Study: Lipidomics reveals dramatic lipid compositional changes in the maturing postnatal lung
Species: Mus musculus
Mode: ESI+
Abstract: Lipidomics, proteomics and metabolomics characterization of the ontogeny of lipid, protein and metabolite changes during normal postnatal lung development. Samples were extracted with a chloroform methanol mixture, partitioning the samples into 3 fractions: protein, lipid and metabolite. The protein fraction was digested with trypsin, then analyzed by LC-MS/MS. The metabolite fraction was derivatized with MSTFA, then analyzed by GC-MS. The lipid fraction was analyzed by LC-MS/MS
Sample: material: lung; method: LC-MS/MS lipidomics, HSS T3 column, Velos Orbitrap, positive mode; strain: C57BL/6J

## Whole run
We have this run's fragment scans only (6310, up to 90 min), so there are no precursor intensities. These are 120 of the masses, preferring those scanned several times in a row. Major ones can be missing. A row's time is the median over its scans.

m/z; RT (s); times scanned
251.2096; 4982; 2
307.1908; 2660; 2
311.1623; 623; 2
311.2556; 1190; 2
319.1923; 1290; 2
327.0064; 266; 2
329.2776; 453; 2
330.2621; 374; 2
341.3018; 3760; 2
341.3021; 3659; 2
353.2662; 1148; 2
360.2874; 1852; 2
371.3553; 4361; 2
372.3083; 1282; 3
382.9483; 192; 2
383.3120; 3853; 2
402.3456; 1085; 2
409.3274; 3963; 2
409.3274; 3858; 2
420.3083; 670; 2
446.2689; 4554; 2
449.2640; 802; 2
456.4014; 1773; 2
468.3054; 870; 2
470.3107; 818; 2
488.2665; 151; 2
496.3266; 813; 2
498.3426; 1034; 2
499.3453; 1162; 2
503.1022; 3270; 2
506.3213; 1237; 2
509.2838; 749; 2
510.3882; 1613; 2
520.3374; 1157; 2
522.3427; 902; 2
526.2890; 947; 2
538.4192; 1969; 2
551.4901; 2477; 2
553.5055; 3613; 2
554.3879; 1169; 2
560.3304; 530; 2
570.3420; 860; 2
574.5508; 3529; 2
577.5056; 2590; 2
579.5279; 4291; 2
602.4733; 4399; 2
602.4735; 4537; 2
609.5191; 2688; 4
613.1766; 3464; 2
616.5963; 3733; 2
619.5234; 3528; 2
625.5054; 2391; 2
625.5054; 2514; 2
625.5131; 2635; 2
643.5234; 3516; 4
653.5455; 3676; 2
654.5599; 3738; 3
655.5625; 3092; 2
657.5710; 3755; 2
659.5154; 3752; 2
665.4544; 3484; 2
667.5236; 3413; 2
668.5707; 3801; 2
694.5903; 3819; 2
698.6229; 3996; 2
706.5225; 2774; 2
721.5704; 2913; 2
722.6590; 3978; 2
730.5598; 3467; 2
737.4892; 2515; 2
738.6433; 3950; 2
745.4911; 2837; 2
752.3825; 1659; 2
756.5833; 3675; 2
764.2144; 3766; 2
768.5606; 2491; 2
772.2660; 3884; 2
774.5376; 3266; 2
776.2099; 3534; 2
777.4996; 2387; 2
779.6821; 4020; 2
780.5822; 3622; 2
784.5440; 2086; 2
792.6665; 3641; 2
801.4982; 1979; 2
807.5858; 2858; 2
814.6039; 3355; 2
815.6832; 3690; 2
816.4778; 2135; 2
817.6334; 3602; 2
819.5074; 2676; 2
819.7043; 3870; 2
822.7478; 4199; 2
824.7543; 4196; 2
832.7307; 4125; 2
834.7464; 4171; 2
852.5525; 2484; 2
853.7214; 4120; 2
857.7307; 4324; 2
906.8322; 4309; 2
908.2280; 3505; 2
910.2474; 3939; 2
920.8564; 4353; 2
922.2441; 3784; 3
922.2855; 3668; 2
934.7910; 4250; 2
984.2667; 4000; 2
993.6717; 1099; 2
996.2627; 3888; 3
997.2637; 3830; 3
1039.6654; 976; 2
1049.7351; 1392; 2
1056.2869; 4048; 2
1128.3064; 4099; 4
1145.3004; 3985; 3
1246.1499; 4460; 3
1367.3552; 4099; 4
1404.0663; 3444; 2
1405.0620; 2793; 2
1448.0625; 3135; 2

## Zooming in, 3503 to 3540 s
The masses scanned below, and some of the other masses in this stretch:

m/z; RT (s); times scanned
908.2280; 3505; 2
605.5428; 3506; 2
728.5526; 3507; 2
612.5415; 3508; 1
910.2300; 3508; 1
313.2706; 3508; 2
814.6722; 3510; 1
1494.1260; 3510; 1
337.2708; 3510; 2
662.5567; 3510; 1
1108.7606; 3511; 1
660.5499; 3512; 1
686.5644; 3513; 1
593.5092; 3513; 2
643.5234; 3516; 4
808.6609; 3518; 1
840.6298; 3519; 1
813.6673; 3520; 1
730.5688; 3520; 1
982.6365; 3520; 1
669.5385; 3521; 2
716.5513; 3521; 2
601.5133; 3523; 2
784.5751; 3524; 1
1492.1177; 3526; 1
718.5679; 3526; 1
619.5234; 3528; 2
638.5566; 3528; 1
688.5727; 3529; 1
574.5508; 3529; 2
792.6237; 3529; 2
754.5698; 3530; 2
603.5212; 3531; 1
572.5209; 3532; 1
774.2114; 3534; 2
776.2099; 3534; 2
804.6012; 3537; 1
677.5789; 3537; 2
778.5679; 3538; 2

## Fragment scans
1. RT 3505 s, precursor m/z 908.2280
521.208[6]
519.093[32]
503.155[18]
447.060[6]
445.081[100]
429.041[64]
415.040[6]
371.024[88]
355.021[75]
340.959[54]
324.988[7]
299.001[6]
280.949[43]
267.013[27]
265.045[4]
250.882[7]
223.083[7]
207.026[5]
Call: Reads as siloxane background ion. This scan alone may not settle the call. Confidence 0.93.

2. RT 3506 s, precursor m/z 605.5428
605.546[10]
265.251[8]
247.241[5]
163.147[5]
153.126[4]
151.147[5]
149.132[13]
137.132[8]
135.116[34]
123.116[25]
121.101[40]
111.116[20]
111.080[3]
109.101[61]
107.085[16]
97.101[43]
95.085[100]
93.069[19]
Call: Likely formula C39H74O5 ([M+H-H2O]+, ion C39H73O4+). Confidence 0.95.
Annotated peaks: 605.546 precursor; 265.251 C18H33O+; 247.241 C18H31+; 163.147 C12H19+; 151.147 C11H19+; 149.132 C11H17+; 137.132 C10H17+; 135.116 C10H15+; 123.116 C9H15+; 121.101 C9H13+; 111.116 C8H15+; 109.101 C8H13+; 107.085 C8H11+; 97.101 C7H13+; 95.085 C7H11+; 93.069 C7H9+

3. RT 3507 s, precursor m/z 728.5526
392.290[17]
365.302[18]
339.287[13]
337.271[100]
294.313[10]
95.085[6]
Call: The ion is C41H79NO7P+. Confidence 1.00.
Annotated peaks: 392.290 C20H43NO4P+; 365.302 C23H41O3+; 339.287 C21H39O3+; 337.271 C21H37O3+; 294.313 C20H40N+; 95.085 C7H11+

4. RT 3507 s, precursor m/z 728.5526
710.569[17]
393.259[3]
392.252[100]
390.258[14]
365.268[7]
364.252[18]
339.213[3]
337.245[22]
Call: Likely formula C41H78NO7P ([M+H]+, ion C41H79NO7P+). This scan alone may not settle the call. Confidence 0.93.
Annotated peaks: 392.252 C19H39NO5P+; 365.268 C22H37O4+

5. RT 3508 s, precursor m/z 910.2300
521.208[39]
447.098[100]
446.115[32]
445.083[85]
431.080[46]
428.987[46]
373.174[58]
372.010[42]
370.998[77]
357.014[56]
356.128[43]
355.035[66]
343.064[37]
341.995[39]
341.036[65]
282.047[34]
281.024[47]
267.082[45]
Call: Reads as siloxane background ion. This scan alone may not settle the call. Confidence 0.93.

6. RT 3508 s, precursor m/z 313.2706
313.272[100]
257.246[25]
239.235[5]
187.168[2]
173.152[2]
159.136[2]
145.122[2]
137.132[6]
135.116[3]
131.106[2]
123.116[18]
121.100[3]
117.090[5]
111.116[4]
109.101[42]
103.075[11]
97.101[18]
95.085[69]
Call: The ion is C19H37O3+. Confidence 1.00.
Annotated peaks: 313.272 precursor; 257.246 C16H33O2+ (C3H4O lost); 239.235 C16H31O+ (C3H6O2 lost); 137.132 C10H17+; 123.116 C9H15+; 121.100 C9H13+; 117.090 C6H13O2+; 111.116 C8H15+; 109.101 C8H13+; 103.075 C5H11O2+; 97.101 C7H13+; 95.085 C7H11+

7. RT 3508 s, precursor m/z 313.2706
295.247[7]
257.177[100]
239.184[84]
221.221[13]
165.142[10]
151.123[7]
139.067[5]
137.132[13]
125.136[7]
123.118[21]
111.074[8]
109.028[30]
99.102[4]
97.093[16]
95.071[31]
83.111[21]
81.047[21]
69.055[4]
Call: The ion is C19H37O3+. This scan alone may not settle the call. Some main peaks are unassigned, so the spectrum may be mixed.

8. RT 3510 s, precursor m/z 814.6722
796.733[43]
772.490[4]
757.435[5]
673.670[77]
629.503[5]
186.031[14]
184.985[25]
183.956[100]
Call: Best ion formula, uncertain: C47H92NO9+. This scan alone may not settle the call. Some main peaks are unassigned, so the spectrum may be mixed.

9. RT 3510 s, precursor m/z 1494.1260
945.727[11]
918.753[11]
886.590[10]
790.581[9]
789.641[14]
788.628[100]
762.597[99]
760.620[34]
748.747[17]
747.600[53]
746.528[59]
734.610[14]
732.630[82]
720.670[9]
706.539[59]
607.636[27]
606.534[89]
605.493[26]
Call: Best ion formula, uncertain: C80H164N2NaO16P2+. Another ion of the same compound would help confirm this. Some main peaks are unassigned, so the spectrum may be mixed.

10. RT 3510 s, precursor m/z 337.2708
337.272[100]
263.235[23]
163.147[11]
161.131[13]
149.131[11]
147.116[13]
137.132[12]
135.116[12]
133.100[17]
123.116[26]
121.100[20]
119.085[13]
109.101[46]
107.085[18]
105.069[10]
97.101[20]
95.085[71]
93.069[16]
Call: The ion is C21H37O3+. Confidence 1.00.
Annotated peaks: 337.272 precursor; 263.235 C18H31O+ (C3H6O2 lost); 163.147 C12H19+; 161.131 C12H17+; 149.131 C11H17+; 147.116 C11H15+; 137.132 C10H17+; 135.116 C10H15+; 133.100 C10H13+; 123.116 C9H15+; 121.100 C9H13+; 119.085 C9H11+; 109.101 C8H13+; 107.085 C8H11+; 105.069 C8H9+; 97.101 C7H13+; 95.085 C7H11+; 93.069 C7H9+

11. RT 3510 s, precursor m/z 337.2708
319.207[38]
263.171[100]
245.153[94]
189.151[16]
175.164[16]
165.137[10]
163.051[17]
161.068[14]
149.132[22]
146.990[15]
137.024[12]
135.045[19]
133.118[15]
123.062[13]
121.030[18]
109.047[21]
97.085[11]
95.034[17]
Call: The ion is C21H37O3+. This scan alone may not settle the call. Some main peaks are unassigned, so the spectrum may be mixed.

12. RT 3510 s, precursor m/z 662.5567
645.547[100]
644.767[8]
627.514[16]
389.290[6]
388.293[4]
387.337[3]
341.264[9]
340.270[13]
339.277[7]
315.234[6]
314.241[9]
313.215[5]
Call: Best ion formula, uncertain: C41H74NO5+. What was isolated is the M+2 isotope of that ion.

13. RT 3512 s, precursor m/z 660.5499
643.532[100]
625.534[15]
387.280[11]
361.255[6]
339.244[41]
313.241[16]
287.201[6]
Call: The ion is C41H74NO5+. This scan alone may not settle the call.

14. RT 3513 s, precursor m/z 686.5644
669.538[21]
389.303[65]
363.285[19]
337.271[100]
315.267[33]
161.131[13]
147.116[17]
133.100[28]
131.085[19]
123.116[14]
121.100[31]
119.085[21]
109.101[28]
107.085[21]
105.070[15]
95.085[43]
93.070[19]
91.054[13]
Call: Level 3: DG 18:2_22:4 | C43H72O5 | [M+NH4]+.
Annotated peaks: 389.303 C25H41O3+; 337.271 C21H37O3+; 315.267 C22H35O+; 161.131 C12H17+; 147.116 C11H15+; 133.100 C10H13+; 131.085 C10H11+; 123.116 C9H15+; 121.100 C9H13+; 119.085 C9H11+; 109.101 C8H13+; 107.085 C8H11+; 105.070 C8H9+; 95.085 C7H11+; 93.070 C7H9+; 91.054 C7H7+

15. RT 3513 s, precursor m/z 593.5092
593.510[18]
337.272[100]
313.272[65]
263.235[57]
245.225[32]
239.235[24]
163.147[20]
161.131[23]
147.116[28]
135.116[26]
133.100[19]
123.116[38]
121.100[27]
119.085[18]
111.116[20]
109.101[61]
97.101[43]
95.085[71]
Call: Likely formula C37H68O5 ([M+H]+, ion C37H69O5+). Confidence 0.98.
Annotated peaks: 593.510 precursor; 337.272 C21H37O3+; 313.272 C19H37O3+; 263.235 C18H31O+; 245.225 C18H29+; 239.235 C16H31O+; 163.147 C12H19+; 161.131 C12H17+; 147.116 C11H15+; 135.116 C10H15+; 133.100 C10H13+; 123.116 C9H15+; 121.100 C9H13+; 119.085 C9H11+; 111.116 C8H15+; 109.101 C8H13+; 97.101 C7H13+; 95.085 C7H11+

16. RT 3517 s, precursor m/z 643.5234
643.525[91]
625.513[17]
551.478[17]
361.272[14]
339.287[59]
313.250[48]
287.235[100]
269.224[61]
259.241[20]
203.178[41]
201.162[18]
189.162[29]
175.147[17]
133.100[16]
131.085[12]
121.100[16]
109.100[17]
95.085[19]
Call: Likely formula C41H70O5 ([M+H]+, ion C41H71O5+). Confidence 0.99. Likely class: Glycerolipids.
Annotated peaks: 643.525 precursor; 625.513 C41H69O4+ (H2O lost); 551.478 C38H63O2+ (C3H8O3 lost); 361.272 C23H37O3+; 339.287 C21H39O3+; 313.250 C22H33O+; 287.235 C20H31O+; 269.224 C20H29+; 259.241 C19H31+; 203.178 C15H23+; 201.162 C15H21+; 189.162 C14H21+; 175.147 C13H19+; 133.100 C10H13+; 131.085 C10H11+; 121.100 C9H13+; 109.100 C8H13+; 95.085 C7H11+

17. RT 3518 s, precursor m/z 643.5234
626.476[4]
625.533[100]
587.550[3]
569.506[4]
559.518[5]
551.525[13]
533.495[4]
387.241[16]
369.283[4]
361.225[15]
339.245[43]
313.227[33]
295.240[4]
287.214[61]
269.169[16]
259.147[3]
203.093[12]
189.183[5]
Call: The ion is C41H71O5+. This scan alone may not settle the call. Some main peaks are unassigned, so the spectrum may be mixed.

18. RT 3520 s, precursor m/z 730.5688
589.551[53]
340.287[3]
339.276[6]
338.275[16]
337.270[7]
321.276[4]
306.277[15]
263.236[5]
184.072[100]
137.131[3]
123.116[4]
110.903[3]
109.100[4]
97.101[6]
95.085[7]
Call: The ion is C41H81NO7P+. Confidence 1.00.
Annotated peaks: 589.551 C39H73O3+; 306.277 C20H36NO+; 263.236 C18H31O+; 184.072 C5H15NO4P+; 97.101 C7H13+; 95.085 C7H11+

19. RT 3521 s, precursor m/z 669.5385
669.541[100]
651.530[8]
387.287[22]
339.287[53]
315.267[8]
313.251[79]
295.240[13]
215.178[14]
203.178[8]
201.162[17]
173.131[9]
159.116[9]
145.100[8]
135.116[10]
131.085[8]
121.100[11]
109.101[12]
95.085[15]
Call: Best ion formula, uncertain: C43H73O5+.
Annotated peaks: 669.541 precursor; 651.530 C43H71O4+ (H2O lost); 387.287 C25H39O3+; 339.287 C21H39O3+; 315.267 C22H35O+; 313.251 C22H33O+; 295.240 C22H31+; 215.178 C16H23+; 203.178 C15H23+; 201.162 C15H21+; 173.131 C13H17+; 159.116 C12H15+; 145.100 C11H13+; 135.116 C10H15+; 131.085 C10H11+; 121.100 C9H13+; 109.101 C8H13+; 95.085 C7H11+

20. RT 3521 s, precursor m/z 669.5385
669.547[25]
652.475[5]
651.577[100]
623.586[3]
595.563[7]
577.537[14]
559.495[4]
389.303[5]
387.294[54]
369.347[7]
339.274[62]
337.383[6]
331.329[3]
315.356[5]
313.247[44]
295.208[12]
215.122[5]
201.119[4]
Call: The ion is C43H73O5+. This scan alone may not settle the call. Some main peaks are unassigned, so the spectrum may be mixed.

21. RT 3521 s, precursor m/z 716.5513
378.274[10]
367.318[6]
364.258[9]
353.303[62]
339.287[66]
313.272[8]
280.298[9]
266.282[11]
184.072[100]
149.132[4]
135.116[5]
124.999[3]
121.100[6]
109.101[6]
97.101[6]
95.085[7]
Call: Lipid: PC O-32:2 (C40H78NO7P, [M+H]+).
Annotated peaks: 378.274 C19H41NO4P+; 367.318 C23H43O3+; 364.258 C18H39NO4P+; 353.303 C22H41O3+; 339.287 C21H39O3+; 313.272 C19H37O3+; 280.298 C19H38N+; 266.282 C18H36N+; 184.072 C5H15NO4P+; 135.116 C10H15+; 121.100 C9H13+; 109.101 C8H13+; 97.101 C7H13+; 95.085 C7H11+

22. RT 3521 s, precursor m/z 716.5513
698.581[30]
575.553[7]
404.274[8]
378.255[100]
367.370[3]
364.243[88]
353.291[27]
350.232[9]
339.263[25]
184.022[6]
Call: Best ion formula, uncertain: C40H79NO7P+. Confidence 0.69.
Annotated peaks: 350.232 C20H32NO4+; 339.263 C17H40O4P+

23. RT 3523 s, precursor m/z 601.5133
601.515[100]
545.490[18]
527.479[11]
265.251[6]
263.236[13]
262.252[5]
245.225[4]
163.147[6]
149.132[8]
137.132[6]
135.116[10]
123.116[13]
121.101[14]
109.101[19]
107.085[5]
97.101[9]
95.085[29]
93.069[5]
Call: Likely formula C39H70O5 ([M+H-H2O]+, ion C39H69O4+). Confidence 0.85.
Annotated peaks: 601.515 precursor; 545.490 C36H65O3+ (C3H4O lost); 527.479 C36H63O2+ (C3H6O2 lost); 265.251 C18H33O+; 263.236 C18H31O+; 245.225 C18H29+; 163.147 C12H19+; 149.132 C11H17+; 137.132 C10H17+; 135.116 C10H15+; 123.116 C9H15+; 121.101 C9H13+; 109.101 C8H13+; 107.085 C8H11+; 97.101 C7H13+; 95.085 C7H11+; 93.069 C7H9+

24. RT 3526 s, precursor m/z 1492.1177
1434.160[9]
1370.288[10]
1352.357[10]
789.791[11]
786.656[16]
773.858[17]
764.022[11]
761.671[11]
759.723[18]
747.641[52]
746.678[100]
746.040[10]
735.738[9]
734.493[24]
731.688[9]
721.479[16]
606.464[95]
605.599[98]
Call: Best ion formula, uncertain: C82H161N2O16P2+. Another ion of the same compound would help confirm this. Some main peaks are unassigned, so the spectrum may be mixed.

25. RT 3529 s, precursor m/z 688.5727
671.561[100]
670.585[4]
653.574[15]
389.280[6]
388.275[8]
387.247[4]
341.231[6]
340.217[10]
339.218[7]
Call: Best ion formula, uncertain: C43H76NO5+. What was isolated is the M+2 isotope of that ion.

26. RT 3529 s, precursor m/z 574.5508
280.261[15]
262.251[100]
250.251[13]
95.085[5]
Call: The ion is C38H72NO2+. Confidence 1.00.
Annotated peaks: 280.261 C18H34NO+; 262.251 C18H32N+; 250.251 C17H32N+; 95.085 C7H11+

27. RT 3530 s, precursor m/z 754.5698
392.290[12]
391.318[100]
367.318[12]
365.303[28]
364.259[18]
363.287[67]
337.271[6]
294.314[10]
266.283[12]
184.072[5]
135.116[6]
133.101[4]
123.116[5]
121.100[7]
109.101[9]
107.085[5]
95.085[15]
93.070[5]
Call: The ion is C43H81NO7P+. Confidence 1.00. Likely class: Glycerophospholipids.
Annotated peaks: 392.290 C20H43NO4P+; 391.318 C25H43O3+; 367.318 C23H43O3+; 365.303 C23H41O3+; 364.259 C18H39NO4P+; 363.287 C23H39O3+; 337.271 C21H37O3+; 294.314 C20H40N+; 266.283 C18H36N+; 184.072 C5H15NO4P+; 135.116 C10H15+; 133.101 C10H13+; 123.116 C9H15+; 121.100 C9H13+; 109.101 C8H13+; 107.085 C8H11+; 95.085 C7H11+; 93.070 C7H9+

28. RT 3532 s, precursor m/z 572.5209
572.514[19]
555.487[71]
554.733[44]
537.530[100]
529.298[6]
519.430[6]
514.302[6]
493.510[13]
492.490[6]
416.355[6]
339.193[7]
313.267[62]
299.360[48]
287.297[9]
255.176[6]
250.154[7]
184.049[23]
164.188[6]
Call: Best ion formula, uncertain: C34H70NO5+. Some main peaks are unassigned, so the spectrum may be mixed.

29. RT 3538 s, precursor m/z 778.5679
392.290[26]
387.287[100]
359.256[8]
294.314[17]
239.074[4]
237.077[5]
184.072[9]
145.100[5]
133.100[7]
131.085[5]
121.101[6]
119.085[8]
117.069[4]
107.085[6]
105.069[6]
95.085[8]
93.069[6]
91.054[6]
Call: The ion is C45H81NO7P+. Confidence 1.00. Likely class: Glycerophospholipids.
Annotated peaks: 392.290 C20H43NO4P+; 387.287 C25H39O3+; 359.256 C23H35O3+; 294.314 C20H40N+; 184.072 C5H15NO4P+; 145.100 C11H13+; 133.100 C10H13+; 131.085 C10H11+; 121.101 C9H13+; 119.085 C9H11+; 107.085 C8H11+; 105.069 C8H9+; 95.085 C7H11+; 93.069 C7H9+; 91.054 C7H7+

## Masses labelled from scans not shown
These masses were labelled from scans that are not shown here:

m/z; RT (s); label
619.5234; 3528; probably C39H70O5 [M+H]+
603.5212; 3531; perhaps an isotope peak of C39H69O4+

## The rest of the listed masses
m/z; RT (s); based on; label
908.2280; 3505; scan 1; probably a siloxane background ion
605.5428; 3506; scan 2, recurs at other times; probably C39H74O5 [M+H-H2O]+ (perhaps background, or a peak's tail)
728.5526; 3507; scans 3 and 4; probably C41H78NO7P [M+H]+
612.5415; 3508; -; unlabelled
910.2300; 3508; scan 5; probably a siloxane background ion
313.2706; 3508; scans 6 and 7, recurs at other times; C19H37O3+ (perhaps background, or a peak's tail)
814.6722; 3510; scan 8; tentatively C47H92NO9+ (the spectrum may be mixed)
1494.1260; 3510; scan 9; tentatively C80H164N2NaO16P2+ (the spectrum may be mixed)
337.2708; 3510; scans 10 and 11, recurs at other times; C21H37O3+ (perhaps background, or a peak's tail)
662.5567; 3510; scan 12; perhaps an isotope peak of C41H74NO5+
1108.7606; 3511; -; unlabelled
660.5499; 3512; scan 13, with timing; probably [M+NH4]+ of the molecule that gives 643.5234 (C41H70O5)
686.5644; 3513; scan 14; DG 18:2_22:4, C43H72O5 [M+NH4]+
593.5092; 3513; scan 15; probably C37H68O5 [M+H]+
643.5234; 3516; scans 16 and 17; probably C41H70O5 [M+H]+
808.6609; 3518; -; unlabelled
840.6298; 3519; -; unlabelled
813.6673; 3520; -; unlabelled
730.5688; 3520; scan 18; C41H81NO7P+
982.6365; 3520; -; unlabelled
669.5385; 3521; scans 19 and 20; tentatively C43H73O5+
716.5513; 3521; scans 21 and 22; PC O-32:2, C40H78NO7P [M+H]+
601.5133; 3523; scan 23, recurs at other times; probably C39H70O5 [M+H-H2O]+ (perhaps background, or a peak's tail)
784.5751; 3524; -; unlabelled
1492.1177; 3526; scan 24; tentatively C82H161N2O16P2+ (the spectrum may be mixed)
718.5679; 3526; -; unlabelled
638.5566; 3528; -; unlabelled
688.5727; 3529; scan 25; perhaps an isotope peak of C43H76NO5+
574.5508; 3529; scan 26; C38H72NO2+
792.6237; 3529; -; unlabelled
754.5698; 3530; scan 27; C43H81NO7P+
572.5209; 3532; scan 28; tentatively C34H70NO5+ (the spectrum may be mixed)
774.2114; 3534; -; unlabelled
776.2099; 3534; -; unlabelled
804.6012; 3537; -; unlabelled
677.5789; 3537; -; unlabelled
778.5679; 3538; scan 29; C45H81NO7P+

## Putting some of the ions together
- At 3516 s, 2 masses probably come from one molecule, C41H70O5: 643.5234 [M+H]+ and 660.5499 [M+NH4]+.